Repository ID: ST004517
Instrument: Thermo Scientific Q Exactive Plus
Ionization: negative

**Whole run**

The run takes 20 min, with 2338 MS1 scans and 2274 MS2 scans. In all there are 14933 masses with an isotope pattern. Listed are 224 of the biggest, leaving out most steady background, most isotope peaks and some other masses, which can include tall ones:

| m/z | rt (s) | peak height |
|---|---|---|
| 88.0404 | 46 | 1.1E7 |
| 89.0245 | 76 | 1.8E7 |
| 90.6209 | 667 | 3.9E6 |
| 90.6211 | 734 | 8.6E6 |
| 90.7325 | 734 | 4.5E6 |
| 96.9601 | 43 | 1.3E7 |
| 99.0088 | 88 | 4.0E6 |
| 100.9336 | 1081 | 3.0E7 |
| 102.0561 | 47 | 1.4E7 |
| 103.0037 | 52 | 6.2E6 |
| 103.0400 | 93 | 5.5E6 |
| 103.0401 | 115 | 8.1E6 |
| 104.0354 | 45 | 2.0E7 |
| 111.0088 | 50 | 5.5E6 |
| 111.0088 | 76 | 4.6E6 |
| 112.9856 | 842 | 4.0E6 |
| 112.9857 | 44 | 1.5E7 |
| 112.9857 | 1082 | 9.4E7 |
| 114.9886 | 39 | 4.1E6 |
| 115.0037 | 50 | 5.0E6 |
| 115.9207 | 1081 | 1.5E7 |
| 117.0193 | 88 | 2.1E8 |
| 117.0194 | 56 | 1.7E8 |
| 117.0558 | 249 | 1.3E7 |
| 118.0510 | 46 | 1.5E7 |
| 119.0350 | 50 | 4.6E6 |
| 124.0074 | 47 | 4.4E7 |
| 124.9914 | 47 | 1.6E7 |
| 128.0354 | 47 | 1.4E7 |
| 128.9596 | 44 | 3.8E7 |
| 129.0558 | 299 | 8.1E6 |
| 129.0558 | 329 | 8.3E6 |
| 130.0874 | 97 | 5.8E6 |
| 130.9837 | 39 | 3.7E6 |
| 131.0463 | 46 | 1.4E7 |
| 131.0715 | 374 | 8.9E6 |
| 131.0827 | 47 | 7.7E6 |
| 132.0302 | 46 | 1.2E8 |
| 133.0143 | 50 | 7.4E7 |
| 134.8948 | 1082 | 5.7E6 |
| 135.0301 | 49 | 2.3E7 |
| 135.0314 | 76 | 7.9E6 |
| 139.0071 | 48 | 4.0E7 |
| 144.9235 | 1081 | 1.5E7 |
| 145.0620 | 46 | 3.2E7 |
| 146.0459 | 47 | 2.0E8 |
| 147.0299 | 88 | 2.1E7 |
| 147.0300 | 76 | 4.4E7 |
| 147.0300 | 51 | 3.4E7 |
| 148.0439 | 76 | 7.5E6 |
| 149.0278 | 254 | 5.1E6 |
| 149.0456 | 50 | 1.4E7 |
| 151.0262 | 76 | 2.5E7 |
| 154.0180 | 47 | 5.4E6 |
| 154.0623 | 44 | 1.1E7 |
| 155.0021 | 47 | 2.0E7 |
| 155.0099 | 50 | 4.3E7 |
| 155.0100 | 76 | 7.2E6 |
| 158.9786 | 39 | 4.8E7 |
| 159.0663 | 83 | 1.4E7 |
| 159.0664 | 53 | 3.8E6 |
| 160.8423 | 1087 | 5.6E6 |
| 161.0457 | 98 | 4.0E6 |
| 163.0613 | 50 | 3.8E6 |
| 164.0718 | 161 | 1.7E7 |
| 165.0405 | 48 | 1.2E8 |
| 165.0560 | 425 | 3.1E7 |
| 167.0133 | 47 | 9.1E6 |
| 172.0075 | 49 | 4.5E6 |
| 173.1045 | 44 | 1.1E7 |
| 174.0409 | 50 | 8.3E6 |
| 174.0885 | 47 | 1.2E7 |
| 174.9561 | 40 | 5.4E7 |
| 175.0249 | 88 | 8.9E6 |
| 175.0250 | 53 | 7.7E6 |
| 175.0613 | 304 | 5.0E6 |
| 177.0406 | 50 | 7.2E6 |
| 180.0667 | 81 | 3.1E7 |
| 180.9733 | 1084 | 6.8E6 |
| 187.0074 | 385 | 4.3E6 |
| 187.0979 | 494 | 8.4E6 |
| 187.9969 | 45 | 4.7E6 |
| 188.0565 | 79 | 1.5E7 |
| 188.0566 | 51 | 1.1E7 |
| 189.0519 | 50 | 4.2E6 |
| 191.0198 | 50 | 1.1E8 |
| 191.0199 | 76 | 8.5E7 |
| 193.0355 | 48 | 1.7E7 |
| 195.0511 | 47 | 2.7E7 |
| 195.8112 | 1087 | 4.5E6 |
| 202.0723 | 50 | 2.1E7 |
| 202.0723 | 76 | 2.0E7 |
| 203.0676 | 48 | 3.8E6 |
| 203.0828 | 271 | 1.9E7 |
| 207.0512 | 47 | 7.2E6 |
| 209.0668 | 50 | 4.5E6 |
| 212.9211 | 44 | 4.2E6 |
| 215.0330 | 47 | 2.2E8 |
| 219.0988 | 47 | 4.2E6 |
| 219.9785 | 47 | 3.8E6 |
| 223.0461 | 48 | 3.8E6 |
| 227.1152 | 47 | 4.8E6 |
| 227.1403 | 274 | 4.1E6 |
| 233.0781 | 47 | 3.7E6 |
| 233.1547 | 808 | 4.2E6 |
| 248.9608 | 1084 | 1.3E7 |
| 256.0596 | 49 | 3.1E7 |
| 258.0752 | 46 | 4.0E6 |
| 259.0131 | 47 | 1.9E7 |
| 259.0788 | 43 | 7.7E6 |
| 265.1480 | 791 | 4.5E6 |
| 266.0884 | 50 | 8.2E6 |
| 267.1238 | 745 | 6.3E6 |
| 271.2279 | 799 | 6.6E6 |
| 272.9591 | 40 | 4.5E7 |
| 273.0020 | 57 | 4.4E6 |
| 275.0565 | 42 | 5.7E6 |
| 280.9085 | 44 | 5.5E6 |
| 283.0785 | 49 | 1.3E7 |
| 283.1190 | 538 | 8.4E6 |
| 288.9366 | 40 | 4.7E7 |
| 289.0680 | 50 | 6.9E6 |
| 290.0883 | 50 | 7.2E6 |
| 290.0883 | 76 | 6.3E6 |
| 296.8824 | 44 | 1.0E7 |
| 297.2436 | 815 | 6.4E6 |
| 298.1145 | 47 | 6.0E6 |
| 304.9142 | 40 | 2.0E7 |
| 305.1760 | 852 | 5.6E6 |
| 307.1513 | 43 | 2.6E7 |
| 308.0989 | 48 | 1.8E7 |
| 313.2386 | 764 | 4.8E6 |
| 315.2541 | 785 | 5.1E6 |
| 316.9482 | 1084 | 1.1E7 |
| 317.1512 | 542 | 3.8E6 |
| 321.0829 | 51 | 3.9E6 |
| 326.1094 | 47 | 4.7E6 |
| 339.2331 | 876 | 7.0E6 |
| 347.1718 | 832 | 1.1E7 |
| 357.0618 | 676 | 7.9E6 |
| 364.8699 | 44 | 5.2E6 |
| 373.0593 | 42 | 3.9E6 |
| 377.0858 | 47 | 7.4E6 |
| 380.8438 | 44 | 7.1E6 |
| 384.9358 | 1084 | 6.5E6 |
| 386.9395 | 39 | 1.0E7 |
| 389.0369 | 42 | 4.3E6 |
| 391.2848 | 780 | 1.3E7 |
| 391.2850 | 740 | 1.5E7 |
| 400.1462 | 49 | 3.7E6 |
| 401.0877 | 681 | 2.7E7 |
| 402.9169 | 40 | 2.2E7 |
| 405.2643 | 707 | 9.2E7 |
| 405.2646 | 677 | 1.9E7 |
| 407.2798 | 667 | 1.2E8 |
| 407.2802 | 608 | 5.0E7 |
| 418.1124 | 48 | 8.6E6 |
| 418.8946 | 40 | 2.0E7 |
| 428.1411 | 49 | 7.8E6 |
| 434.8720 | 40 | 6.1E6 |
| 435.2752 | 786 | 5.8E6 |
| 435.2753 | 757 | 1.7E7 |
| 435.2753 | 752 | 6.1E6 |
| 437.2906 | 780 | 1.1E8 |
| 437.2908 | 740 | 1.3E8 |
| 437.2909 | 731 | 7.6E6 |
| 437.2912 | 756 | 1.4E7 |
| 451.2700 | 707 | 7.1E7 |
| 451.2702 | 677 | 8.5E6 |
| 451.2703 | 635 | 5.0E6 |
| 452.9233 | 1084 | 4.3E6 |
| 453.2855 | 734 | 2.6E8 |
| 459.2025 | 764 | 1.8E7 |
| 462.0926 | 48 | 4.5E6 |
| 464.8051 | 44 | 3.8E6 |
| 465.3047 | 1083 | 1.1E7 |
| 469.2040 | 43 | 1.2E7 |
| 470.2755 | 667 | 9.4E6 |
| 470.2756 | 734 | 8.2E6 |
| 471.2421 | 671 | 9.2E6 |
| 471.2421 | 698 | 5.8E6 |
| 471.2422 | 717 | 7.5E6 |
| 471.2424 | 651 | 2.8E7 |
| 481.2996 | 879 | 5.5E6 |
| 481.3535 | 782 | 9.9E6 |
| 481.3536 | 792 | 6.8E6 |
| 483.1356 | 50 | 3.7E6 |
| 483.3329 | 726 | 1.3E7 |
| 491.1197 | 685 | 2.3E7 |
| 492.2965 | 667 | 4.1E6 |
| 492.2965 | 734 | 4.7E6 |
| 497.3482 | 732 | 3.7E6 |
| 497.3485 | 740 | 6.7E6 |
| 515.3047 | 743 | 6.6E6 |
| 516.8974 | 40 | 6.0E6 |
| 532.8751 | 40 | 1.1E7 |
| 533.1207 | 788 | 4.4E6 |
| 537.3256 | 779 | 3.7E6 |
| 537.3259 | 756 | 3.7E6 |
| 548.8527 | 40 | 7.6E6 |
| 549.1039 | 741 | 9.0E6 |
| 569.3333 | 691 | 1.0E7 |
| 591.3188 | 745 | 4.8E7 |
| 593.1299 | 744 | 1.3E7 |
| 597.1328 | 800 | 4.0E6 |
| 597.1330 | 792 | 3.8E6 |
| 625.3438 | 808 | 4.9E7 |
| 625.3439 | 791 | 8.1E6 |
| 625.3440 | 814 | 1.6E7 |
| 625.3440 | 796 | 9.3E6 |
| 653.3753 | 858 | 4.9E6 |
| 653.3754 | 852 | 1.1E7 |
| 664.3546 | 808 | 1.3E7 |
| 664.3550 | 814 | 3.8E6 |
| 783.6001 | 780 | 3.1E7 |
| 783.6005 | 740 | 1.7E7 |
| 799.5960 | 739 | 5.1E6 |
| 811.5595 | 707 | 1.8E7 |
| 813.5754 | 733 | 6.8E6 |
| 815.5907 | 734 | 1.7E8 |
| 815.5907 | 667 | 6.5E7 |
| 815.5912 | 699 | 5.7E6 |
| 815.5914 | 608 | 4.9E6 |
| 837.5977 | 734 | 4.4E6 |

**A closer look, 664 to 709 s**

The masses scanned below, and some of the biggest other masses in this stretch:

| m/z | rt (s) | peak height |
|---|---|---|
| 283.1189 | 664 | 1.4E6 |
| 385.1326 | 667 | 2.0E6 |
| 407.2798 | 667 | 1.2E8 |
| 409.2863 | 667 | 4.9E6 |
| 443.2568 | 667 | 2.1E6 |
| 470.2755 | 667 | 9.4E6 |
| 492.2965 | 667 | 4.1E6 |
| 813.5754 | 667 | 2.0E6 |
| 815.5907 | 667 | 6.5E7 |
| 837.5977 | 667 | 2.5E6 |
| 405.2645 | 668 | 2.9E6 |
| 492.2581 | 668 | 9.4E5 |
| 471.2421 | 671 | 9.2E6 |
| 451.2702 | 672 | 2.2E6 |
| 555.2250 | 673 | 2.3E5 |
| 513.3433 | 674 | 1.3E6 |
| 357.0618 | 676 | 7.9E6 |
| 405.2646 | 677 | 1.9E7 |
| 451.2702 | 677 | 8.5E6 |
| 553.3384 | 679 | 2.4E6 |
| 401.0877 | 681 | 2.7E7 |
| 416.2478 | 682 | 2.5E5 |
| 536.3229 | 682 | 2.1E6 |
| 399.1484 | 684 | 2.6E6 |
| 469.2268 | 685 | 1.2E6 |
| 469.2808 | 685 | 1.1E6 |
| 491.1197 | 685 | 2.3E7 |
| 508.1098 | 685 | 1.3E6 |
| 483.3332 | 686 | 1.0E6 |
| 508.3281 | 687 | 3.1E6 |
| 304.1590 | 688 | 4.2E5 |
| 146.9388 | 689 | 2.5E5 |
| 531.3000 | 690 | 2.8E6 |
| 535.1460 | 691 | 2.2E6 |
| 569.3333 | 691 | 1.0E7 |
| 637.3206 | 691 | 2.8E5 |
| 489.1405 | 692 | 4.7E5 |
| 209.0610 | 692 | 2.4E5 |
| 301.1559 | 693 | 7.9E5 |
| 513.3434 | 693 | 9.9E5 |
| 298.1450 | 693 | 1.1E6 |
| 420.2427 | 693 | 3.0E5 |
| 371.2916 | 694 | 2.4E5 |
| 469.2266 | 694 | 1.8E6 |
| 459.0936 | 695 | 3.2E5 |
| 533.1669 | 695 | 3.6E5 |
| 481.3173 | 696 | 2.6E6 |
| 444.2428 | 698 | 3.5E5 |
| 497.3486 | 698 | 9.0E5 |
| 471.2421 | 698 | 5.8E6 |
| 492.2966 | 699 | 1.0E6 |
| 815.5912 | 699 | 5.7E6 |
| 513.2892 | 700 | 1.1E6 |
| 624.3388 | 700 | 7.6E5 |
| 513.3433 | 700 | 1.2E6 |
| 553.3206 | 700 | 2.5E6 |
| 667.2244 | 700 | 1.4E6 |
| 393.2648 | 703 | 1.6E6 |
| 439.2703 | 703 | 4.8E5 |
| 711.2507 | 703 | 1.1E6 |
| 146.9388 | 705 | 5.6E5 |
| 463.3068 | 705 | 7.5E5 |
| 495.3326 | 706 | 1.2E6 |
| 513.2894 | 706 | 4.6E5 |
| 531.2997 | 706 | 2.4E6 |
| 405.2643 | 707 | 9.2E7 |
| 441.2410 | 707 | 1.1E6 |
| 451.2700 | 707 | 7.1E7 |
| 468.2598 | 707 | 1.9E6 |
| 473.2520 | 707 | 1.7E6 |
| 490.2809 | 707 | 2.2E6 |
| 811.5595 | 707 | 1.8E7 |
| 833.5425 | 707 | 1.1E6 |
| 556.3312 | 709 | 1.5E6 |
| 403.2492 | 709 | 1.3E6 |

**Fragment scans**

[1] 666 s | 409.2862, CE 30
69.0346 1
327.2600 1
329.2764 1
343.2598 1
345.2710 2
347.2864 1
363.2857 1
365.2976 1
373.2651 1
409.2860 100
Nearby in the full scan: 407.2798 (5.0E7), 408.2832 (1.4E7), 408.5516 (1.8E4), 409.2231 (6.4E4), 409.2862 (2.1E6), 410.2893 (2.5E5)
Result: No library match. No formula scored well. Mass differences fit 2 H2O to 373.2651.

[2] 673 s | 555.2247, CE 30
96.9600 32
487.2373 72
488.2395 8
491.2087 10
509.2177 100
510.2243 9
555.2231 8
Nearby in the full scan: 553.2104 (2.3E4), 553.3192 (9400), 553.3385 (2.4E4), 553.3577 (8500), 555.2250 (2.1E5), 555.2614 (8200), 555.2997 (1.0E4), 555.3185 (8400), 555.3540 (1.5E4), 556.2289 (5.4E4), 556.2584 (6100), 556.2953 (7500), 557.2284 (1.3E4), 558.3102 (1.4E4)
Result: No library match. No formula scored well. Mass differences fit CH2O2 to 509.2177, CH2O2 + H2O to 491.2087.

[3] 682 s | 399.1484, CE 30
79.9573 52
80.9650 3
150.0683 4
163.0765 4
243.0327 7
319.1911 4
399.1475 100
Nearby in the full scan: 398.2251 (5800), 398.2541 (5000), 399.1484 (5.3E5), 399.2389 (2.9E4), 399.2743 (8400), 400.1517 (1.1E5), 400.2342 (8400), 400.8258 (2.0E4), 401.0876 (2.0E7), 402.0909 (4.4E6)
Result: Ion C19H27O7S-, likely [M-H]- of C19H28O7S; structure open.
Ranked candidates for C19H28O7S [M-H]-: Cc1c(C)c2c(c(C)c1OS(=O)(=O)O)CCC(C)(CCCC(C)C(=O)O)O2 (in silico), p=23%; something else, p=77%
Peaks: 399.1475 C19H27O7S- precursor; 319.1911 C19H27O4- (loss of SO3); 243.0327 C10H11O5S- (loss of C9H16O2); 163.0765 C10H11O2-; 80.9650 HO3S-

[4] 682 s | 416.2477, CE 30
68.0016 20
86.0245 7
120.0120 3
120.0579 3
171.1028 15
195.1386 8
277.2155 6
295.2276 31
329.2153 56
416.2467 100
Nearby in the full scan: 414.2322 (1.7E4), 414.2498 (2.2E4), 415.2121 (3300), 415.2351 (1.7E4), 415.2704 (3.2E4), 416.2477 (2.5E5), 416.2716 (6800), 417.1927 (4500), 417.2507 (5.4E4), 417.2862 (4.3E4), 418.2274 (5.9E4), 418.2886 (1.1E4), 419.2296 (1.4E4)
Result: Ion C21H38NO5S-, likely [M-H]- of C21H39NO5S; structure open.
Peaks: 416.2467 C21H38NO5S- precursor; 329.2153 C18H33O3S- (loss of C3H5NO2); 295.2276 C18H31O3- (loss of C3H7NO2S); 195.1386 C12H19O2-; 171.1028 C9H15O3-; 120.0120 C3H6NO2S-; 86.0245 C3H4NO2-

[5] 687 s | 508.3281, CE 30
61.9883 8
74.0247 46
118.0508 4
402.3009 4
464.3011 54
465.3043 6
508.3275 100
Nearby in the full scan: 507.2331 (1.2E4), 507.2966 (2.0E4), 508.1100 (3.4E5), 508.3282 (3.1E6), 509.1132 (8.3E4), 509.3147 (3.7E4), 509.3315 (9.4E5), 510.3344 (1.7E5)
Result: Level 3: C28H47NO7 | [M-H]- | Thr-CA or isomer | C12(C)C(O)CC3C(C(O)CC4CC(O)CCC43C)C1CCC2C(C)CCC(=O)NC(C(=O)O)C(C)O.
Peaks: 508.3275 C28H46NO7- precursor; 464.3011 C26H42NO6- (loss of C2H4O); 402.3009 C25H40NO3- (loss of C3H6O4); 118.0508 C4H8NO3-; 74.0247 C2H4NO2-

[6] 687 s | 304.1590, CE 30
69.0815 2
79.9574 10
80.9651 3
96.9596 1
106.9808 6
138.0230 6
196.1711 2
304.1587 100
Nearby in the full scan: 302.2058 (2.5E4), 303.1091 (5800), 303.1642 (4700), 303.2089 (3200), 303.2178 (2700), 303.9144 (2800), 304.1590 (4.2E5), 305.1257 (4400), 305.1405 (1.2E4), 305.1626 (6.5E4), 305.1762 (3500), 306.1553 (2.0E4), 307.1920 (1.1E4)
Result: Ion C14H26NO4S-, likely [M-H]- of C14H27NO4S; structure open.
Ranked candidates for C14H27NO4S [M-H]-: 2-[methyl(undec-10-enoyl)amino]ethanesulfonic acid, C=CCCCCCCCCC(=O)N(C)CCS(=O)(=O)O, p=23%; something else, p=77%
Peaks: 304.1587 C14H26NO4S- precursor; 196.1711 C12H22NO- (loss of C2H4O3S); 138.0230 C3H8NO3S- (loss of C11H18O); 106.9808 C2H3O3S- (loss of C12H23NO); 96.9596 HO4S-; 80.9651 HO3S-

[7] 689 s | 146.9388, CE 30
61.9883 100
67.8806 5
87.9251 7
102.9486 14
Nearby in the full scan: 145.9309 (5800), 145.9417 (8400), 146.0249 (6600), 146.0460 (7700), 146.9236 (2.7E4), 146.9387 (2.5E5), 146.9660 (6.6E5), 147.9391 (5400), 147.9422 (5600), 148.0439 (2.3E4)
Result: Likely inorganic or metal-containing ion. This scan alone may not settle the call. The spectrum may be mixed.

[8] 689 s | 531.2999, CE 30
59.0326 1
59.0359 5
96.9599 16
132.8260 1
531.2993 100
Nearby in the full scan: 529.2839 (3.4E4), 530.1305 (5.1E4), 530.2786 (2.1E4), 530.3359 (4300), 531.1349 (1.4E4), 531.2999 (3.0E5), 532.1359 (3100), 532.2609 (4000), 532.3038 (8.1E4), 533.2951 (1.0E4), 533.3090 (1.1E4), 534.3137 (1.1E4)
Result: Ion C27H47O8S-, likely [M-H]- of C27H48O8S; structure open.
Ranked candidates for C27H48O8S [M-H]-: CC(C)C(O)CCC(C)C1CC(OS(=O)(=O)O)C2C3CC(O)C4(O)CC(O)CCC4(C)C3CCC12C, p=15%; 5b-Cyprinol sulfate, CC(CCCC(CO)COS(=O)(=O)O)C1CCC2C3C(O)CC4CC(O)CCC4(C)C3CC(O)C12C, p=9%; CC(C)CCCC(C)C1C(OS(=O)(=O)O)C(O)C2C3CC(O)C4(O)CC(O)CCC4(C)C3CCC21C, p=7%; CC(CCCC(C)C1CC(O)C2C3CC(O)C4(O)CC(O)CCC4(C)C3CCC12C)COS(=O)(=O)O, p=4%; CC(CO)CCCC(C)C1CC(OS(=O)(=O)O)C2C3CC(O)C4(O)CC(O)CCC4(C)C3CCC12C, p=4%; something else, p=61%
Peaks: 531.2993 C27H47O8S- precursor; 96.9599 HO4S-

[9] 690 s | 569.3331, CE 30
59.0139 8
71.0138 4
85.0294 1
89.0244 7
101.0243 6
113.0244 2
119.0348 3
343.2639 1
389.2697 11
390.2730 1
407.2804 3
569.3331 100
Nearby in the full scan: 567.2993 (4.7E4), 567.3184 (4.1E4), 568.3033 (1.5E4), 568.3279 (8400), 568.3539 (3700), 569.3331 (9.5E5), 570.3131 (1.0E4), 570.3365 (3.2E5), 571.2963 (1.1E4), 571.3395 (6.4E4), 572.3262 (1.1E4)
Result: Ion formula C30H49O10-; adduct and structure open.
Peaks: 569.3331 C30H49O10- precursor; 407.2804 C24H39O5- (loss of C6H10O5); 389.2697 C24H37O4- (loss of C6H12O6); 343.2639 C23H35O2-; 119.0348 C4H7O4-; 113.0244 C5H5O3-; 101.0243 C4H5O3-; 89.0244 C3H5O3-; 85.0294 C4H5O2-; 71.0138 C3H3O2-; 59.0139 C2H3O2-

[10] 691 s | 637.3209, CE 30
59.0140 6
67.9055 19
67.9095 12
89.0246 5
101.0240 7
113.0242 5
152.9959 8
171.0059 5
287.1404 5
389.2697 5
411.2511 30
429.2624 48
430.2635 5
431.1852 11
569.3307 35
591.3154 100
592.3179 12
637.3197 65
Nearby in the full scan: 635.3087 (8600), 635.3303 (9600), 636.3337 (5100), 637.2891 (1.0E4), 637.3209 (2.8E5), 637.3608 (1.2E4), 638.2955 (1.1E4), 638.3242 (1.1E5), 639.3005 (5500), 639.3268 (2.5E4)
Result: Ion formula probably C31H50NaO12-. This ion alone may not settle the call.
Peaks: 637.3197 C31H50NaO12- precursor; 591.3154 C30H48NaO10- (loss of CH2O2); 429.2624 C24H38NaO5-; 411.2511 C24H36NaO4-; 389.2697 C24H37O4-; 113.0242 C5H5O3-; 101.0240 C4H5O3-; 89.0246 C3H5O3-; 59.0140 C2H3O2-

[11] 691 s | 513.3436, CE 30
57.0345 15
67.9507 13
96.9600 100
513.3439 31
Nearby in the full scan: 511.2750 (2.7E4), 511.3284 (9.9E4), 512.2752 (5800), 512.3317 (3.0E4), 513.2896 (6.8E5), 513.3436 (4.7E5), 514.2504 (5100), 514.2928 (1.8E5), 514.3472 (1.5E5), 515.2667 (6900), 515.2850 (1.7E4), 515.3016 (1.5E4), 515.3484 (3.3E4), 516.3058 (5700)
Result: Ion formula C28H49O8-; adduct and structure open. This scan alone may not settle the call. The spectrum may be mixed.

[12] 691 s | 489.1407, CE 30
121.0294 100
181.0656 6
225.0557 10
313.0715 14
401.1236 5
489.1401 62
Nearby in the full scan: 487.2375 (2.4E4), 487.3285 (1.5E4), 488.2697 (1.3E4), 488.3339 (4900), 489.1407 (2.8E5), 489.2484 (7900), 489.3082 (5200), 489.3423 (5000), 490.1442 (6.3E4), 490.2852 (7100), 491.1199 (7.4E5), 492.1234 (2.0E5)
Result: Ion formula C24H25O11-; adduct and structure open.
Ranked candidates for C24H26O11 [M-H]-: O=C(OCCO)c1ccc(C(=O)OCCOC(=O)c2ccc(C(=O)OCCOCCO)cc2)cc1, p=13%; something else, p=87%
Peaks: 489.1401 C24H25O11- precursor; 401.1236 C21H21O8- (loss of C3H4O3); 313.0715 C17H13O6- (loss of C7H12O5); 225.0557 C14H9O3-; 181.0656 C13H9O-; 121.0294 C7H5O2-

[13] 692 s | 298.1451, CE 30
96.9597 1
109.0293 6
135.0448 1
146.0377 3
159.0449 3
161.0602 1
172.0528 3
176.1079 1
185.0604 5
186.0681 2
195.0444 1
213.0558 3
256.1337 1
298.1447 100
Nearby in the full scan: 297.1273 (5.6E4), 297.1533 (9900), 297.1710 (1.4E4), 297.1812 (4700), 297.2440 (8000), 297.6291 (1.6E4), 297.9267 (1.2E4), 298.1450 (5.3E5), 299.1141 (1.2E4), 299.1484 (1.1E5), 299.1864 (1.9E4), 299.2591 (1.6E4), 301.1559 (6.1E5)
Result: Ion formula C18H20NO3-; adduct and structure open.
Peaks: 298.1447 C18H20NO3- precursor; 256.1337 C16H18NO2- (loss of C2H2O); 213.0558 C13H9O3- (loss of C5H11N); 195.0444 C13H7O2- (loss of C5H13NO); 186.0681 C12H10O2-•; 185.0604 C12H9O2- (loss of C6H11NO); 176.1079 C11H14NO- (loss of C7H6O2); 172.0528 C11H8O2-•; 161.0602 C10H9O2- (loss of C8H11NO); 159.0449 C10H7O2- (loss of C8H13NO); 146.0377 C9H6O2-•; 135.0448 C8H7O2- (loss of C10H13NO); 109.0293 C6H5O2- (loss of C12H15NO)

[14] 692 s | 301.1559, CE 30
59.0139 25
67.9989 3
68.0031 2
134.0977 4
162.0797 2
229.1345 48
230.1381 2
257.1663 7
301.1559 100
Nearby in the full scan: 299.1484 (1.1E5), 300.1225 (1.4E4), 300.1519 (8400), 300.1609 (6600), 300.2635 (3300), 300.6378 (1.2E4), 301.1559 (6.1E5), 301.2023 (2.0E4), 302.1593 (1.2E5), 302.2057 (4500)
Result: Ion C17H21N2O3-, likely [M-H]- of C17H22N2O3; structure open.
Ranked candidates for C17H22N2O3 [M-H]-: CCC1=C(C)C(=O)NC1=Cc1[nH]c(C)c(CCC(=O)O)c1C, p=6%; CCC1=C(CC)C(=Cc2[nH]cc(CCC(=O)O)c2C)NC1=O, p=4%; CCC1=C(C)C(=O)NC1=Cc1cc(C)c(CCCC(=O)O)[nH]1, p=4%; something else, p=86%
Peaks: 301.1559 C17H21N2O3- precursor; 257.1663 C16H21N2O- (loss of CO2); 229.1345 C14H17N2O- (loss of C3H4O2); 134.0977 C9H12N- (loss of C8H9NO3); 59.0139 C2H3O2-

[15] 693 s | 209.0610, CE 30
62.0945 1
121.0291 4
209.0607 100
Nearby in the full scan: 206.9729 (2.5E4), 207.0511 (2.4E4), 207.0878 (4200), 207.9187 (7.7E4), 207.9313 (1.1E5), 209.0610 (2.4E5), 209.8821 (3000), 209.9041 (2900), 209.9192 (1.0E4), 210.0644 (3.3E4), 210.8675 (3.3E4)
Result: Ion formula probably C14H9O2-. This ion alone may not settle the call.
Peaks: 209.0607 C14H9O2- precursor; 121.0291 C7H5O2- (loss of C7H4)

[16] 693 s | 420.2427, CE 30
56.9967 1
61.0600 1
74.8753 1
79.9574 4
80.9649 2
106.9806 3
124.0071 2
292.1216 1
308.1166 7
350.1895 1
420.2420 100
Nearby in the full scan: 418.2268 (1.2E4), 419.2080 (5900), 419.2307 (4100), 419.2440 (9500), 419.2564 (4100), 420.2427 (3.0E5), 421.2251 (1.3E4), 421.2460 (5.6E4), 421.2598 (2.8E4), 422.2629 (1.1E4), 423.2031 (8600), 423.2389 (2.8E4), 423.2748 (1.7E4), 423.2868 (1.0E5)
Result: A weak lead: FA 18:1;O2 amide of taurine, C20H39NO6S, [M-H]-.
Peaks: 420.2420 C20H38NO6S- precursor; 308.1166 C12H22NO6S- (loss of C8H16); 292.1216 C12H22NO5S- (loss of C8H16O); 124.0071 C2H6NO3S-; 106.9806 C2H3O3S-; 80.9649 HO3S-

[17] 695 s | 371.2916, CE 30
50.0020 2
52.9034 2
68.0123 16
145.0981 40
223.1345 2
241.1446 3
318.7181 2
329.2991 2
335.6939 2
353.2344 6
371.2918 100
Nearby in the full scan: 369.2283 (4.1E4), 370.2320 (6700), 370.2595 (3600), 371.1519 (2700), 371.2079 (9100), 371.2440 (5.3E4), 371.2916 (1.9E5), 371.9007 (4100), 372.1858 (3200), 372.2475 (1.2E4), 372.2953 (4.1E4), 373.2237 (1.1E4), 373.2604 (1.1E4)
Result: Ion formula probably C20H39N2O4-.
Peaks: 371.2918 C20H39N2O4- precursor; 241.1446 C13H21O4- (loss of C7H18N2); 145.0981 C6H13N2O2-

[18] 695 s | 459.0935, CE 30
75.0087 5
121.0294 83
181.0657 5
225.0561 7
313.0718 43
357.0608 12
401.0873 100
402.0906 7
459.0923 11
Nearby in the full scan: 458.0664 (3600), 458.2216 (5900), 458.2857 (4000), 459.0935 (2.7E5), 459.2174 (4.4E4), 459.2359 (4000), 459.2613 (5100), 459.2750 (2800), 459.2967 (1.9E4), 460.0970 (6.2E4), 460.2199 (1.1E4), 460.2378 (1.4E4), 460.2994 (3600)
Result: Ion C22H19O11-, likely [M-H]- of C22H20O11; structure open.
Peaks: 459.0923 C22H19O11- precursor; 401.0873 C20H17O9- (loss of C2H2O2); 357.0608 C18H13O8- (loss of C4H6O3); 313.0718 C17H13O6- (loss of C5H6O5); 225.0561 C14H9O3-; 181.0657 C13H9O-; 121.0294 C7H5O2-; 75.0087 C2H3O3-

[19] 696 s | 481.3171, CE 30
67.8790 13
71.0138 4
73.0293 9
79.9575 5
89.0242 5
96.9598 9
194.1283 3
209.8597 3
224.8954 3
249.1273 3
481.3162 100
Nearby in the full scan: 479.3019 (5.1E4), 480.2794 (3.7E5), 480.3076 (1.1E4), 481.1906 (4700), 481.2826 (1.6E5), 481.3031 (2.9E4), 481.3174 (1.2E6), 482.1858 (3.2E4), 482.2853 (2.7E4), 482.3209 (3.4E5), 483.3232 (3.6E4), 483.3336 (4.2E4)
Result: Ion formula probably C27H45O7-.

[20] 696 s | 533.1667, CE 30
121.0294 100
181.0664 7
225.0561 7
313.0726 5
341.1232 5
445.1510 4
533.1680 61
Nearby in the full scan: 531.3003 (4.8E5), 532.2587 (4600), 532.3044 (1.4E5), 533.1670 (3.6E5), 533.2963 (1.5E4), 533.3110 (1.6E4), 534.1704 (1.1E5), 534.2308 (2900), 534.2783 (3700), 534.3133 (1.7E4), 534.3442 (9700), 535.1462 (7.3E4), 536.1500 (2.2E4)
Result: Ion formula C26H29O12-; adduct and structure open.
Peaks: 533.1680 C26H29O12- precursor; 445.1510 C23H25O9- (loss of C3H4O3); 341.1232 C16H21O8- (loss of C10H8O4); 225.0561 C14H9O3-; 181.0664 C13H9O-; 121.0294 C7H5O2-

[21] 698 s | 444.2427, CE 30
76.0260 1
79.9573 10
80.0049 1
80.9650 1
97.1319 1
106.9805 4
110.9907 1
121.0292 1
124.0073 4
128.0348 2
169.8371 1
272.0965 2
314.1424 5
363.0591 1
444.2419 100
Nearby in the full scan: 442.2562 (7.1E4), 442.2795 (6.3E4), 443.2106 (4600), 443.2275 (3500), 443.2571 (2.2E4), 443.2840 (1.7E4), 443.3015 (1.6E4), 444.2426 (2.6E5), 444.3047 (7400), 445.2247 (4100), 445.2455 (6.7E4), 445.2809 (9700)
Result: A weak lead: FA 20:3;O2 amide of taurine, C22H39NO6S, [M-H]-.
Peaks: 444.2419 C22H38NO6S- precursor; 314.1424 C15H24NO4S- (loss of C7H14O2); 272.0965 C12H18NO4S- (loss of C10H20O2); 128.0348 C5H6NO3-; 124.0073 C2H6NO3S-; 121.0292 C7H5O2-; 110.9907 C5H3OS-; 106.9805 C2H3O3S-; 80.9650 HO3S-

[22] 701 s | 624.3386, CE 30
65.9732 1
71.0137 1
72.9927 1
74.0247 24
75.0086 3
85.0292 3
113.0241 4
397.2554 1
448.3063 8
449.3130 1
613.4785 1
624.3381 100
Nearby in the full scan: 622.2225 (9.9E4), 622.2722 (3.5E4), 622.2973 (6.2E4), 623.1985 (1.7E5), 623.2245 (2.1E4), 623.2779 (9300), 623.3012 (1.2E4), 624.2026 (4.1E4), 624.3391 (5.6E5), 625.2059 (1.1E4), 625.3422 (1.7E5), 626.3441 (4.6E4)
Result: Ion C32H50NO11-, likely [M-H]- of C32H51NO11; structure open. Likely class: Steroids and steroid derivatives.
Ranked candidates for C32H51NO11 [M-H]-: Glycochenodeoxycholic acid 3-glucuronide, CC(CCC(=O)NCC(=O)O)C1CCC2C3C(O)CC4CC(OC5OC(C(=O)O)C(O)C(O)C5O)CCC4(C)C3CCC12C, p=18%; CC(CCC(=O)NCC(=O)O)C1CCC2C3CCC4CC(OC5OC(C(=O)O)C(O)C(O)C5O)CCC4(C)C3CC(O)C12C (in silico), p=4%; something else, p=78%
Peaks: 624.3381 C32H50NO11- precursor; 449.3130 C23H45O8- (loss of C9H5NO3); 448.3063 C26H42NO5- (loss of C6H8O6); 113.0241 C5H5O3-; 85.0292 C4H5O2-; 75.0086 C2H3O3-; 74.0247 C2H4NO2-; 72.9927 C2HO3-; 71.0137 C3H3O2-

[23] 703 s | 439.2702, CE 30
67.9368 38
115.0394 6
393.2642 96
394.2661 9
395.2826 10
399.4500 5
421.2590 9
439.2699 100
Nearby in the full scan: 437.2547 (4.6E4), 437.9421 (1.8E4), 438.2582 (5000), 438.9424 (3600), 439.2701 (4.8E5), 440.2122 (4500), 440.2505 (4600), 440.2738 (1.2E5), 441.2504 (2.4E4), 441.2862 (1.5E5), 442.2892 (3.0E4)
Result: Ion formula C24H39O7-; adduct and structure open.
Peaks: 439.2699 C24H39O7- precursor; 421.2590 C24H37O6- (loss of H2O); 393.2642 C23H37O5- (loss of CH2O2); 115.0394 C5H7O3-

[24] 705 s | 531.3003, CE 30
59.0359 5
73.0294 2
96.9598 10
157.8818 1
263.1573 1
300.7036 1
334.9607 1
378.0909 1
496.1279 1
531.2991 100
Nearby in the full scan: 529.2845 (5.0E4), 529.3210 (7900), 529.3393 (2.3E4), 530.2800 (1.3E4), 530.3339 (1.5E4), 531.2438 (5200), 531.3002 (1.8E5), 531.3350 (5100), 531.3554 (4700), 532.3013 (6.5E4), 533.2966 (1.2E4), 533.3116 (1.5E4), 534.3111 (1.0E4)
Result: Ion formula probably C27H47O8S-. This ion alone may not settle the call.

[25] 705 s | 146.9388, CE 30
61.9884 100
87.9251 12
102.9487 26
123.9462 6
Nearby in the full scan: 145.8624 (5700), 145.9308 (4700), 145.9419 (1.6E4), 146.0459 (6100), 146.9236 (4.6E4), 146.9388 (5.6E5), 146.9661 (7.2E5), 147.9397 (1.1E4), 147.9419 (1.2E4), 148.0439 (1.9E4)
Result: Likely inorganic or metal-containing ion. The spectrum may be mixed.

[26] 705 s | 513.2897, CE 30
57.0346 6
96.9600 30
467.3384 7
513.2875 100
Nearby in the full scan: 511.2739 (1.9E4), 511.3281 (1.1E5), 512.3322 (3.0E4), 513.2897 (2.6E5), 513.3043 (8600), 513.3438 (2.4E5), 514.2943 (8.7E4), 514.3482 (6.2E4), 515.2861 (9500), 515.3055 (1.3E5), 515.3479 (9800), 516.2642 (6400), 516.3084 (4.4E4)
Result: Ion C27H45O7S-, likely [M-H]- of C27H46O7S; structure open.
Ranked candidates for C27H46O7S [M-H]-: eurysterol A sulfonic acid, CC(C)CCCC(C)C1CCC2C1(C)CCC1C23CC(O)C2(O)CC(OS(=O)(=O)O)CCC12CO3, p=11%; CC(C)CCCC(C)C1CCC2C3=CC(OS(=O)(=O)O)C4(O)CC(O)CCC4(C)C3(O)CCC21C, p=11%; CC(C)CC(O)CC(C)C1CCC2C3CC4OC45C(O)C(OS(=O)(=O)O)CCC5(C)C3CCC12C, p=5%; CC(CC=CC(C)C1CCC2C1(C)CCC1C3(C)CCC(O)CC3CC(O)C12O)COS(=O)(=O)O, p=4%; something else, p=69%
Peaks: 513.2875 C27H45O7S- precursor; 96.9600 HO4S-; 57.0346 C3H5O-

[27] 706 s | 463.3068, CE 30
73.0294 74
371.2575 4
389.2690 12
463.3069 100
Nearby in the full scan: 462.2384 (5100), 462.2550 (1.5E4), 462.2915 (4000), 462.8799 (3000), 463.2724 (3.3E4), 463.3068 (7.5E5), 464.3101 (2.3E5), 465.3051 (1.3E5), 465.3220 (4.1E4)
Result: Ion formula C27H43O6-; adduct and structure open.
Peaks: 463.3069 C27H43O6- precursor; 389.2690 C24H37O4- (loss of C3H6O2); 73.0294 C3H5O2-

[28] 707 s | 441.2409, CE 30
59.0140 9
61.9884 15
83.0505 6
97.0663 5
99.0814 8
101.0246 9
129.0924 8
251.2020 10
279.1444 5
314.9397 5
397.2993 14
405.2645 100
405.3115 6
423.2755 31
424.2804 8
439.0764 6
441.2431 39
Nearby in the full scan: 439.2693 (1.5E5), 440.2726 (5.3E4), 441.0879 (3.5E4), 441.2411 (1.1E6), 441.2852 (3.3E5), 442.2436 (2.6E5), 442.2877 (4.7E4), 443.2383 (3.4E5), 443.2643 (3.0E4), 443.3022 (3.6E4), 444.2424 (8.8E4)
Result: Ion formula C24H38ClO5-; adduct and structure open. This ion alone may not settle the call.
Peaks: 441.2431 C24H38ClO5- precursor; 405.2645 C24H37O5- (loss of HCl); 251.2020 C16H27O2- (loss of C8H11ClO3); 129.0924 C7H13O2-; 101.0246 C4H5O3-; 99.0814 C6H11O-; 97.0663 C6H9O-; 83.0505 C5H7O-; 59.0140 C2H3O2-

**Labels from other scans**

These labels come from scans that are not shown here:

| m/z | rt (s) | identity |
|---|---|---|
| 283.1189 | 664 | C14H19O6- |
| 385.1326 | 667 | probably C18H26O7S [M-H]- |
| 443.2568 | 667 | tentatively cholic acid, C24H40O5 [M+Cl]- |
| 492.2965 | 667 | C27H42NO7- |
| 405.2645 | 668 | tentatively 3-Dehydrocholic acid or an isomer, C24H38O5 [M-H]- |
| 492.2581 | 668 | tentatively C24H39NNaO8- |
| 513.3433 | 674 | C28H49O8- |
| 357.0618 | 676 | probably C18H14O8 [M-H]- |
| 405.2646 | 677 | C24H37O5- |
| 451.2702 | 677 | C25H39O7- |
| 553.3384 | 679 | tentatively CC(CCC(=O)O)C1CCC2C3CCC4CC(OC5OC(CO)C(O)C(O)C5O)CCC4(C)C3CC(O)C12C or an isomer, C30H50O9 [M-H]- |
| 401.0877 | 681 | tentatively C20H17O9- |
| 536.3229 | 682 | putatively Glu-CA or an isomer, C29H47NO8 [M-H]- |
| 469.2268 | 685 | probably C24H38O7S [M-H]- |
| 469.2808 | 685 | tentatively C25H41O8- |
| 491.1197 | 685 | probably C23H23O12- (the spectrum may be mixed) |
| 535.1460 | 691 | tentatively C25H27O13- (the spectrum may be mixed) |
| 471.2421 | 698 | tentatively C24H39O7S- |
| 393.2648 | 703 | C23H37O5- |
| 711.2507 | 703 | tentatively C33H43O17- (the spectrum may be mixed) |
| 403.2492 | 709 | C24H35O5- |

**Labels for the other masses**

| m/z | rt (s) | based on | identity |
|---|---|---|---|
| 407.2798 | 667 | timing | probably [M-H]- of the molecule that gives 443.2568 (tentatively cholic acid) |
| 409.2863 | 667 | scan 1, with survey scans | probably an isotope peak of 407.2798 |
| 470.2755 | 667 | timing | probably [M+NO3]- of the molecule that gives 443.2568 (tentatively cholic acid) |
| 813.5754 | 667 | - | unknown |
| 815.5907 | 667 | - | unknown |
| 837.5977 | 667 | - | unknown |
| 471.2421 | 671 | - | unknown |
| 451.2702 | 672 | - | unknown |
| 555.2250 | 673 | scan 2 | unknown |
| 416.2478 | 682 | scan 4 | probably C21H39NO5S [M-H]- |
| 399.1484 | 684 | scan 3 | probably C19H28O7S [M-H]- |
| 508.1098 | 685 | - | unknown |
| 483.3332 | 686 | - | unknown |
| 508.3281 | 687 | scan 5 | tentatively Thr-CA or an isomer, C28H47NO7 [M-H]- |
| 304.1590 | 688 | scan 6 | probably C14H27NO4S [M-H]- |
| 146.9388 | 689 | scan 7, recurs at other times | probably an inorganic or metal-containing ion (perhaps background, or a peak's tail) |
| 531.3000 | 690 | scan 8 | probably C27H48O8S [M-H]- |
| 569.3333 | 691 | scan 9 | C30H49O10- |
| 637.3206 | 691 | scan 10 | tentatively C31H50NaO12- |
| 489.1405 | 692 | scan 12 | C24H25O11- |
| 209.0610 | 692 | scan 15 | tentatively C14H9O2- |
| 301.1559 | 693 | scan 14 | probably C17H22N2O3 [M-H]- |
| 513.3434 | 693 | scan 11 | probably C28H49O8- (the spectrum may be mixed) |
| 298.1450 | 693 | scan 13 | C18H20NO3- |
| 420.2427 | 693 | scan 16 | tentatively FA 18:1;O2 amide of taurine, C20H39NO6S [M-H]- |
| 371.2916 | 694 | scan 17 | tentatively C20H39N2O4- |
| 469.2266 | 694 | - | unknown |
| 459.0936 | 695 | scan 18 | probably C22H20O11 [M-H]- |
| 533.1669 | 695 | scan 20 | C26H29O12- |
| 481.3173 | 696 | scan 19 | tentatively C27H45O7- |
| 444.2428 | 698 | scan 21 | tentatively FA 20:3;O2 amide of taurine, C22H39NO6S [M-H]- |
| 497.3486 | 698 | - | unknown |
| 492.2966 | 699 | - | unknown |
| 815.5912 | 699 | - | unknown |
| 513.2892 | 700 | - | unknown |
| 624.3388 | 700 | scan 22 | probably C32H51NO11 [M-H]- |
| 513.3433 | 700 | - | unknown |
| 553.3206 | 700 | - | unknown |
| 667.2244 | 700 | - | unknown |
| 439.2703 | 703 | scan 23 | C24H39O7- |
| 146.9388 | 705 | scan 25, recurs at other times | probably an inorganic or metal-containing ion (perhaps background, or a peak's tail) |
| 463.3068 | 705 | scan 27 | C27H43O6- |
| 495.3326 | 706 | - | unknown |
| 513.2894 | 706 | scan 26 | probably C27H46O7S [M-H]- |
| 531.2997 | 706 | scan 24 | tentatively C27H47O8S- |
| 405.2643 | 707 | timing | probably [M-H]- of the molecule that gives 441.2410 (C24H38O5) |
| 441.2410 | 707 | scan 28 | probably C24H38ClO5-, which with 405.2643, 451.2700, 468.2598 and 473.2520 fits [M+Cl]- of C24H38O5 |
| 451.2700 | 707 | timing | probably [M+HCOO]- of the molecule that gives 441.2410 (C24H38O5) |
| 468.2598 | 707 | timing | probably [M+NO3]- of the molecule that gives 441.2410 (C24H38O5) |
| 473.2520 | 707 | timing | probably [M-H+HCOONa]- of the molecule that gives 441.2410 (C24H38O5) |
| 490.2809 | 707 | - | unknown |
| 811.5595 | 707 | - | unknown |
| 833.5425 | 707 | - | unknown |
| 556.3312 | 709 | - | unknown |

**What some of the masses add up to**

- At 667 s, 3 masses probably come from one molecule, tentatively cholic acid (C24H40O5): 443.2568 [M+Cl]-, 407.2798 [M-H]- and 470.2755 [M+NO3]-.
- At 707 s, 5 masses probably come from one molecule, C24H38O5: 441.2410 [M+Cl]-, 405.2643 [M-H]-, 451.2700 [M+HCOO]-, 468.2598 [M+NO3]- and 473.2520 [M-H+HCOONa]-.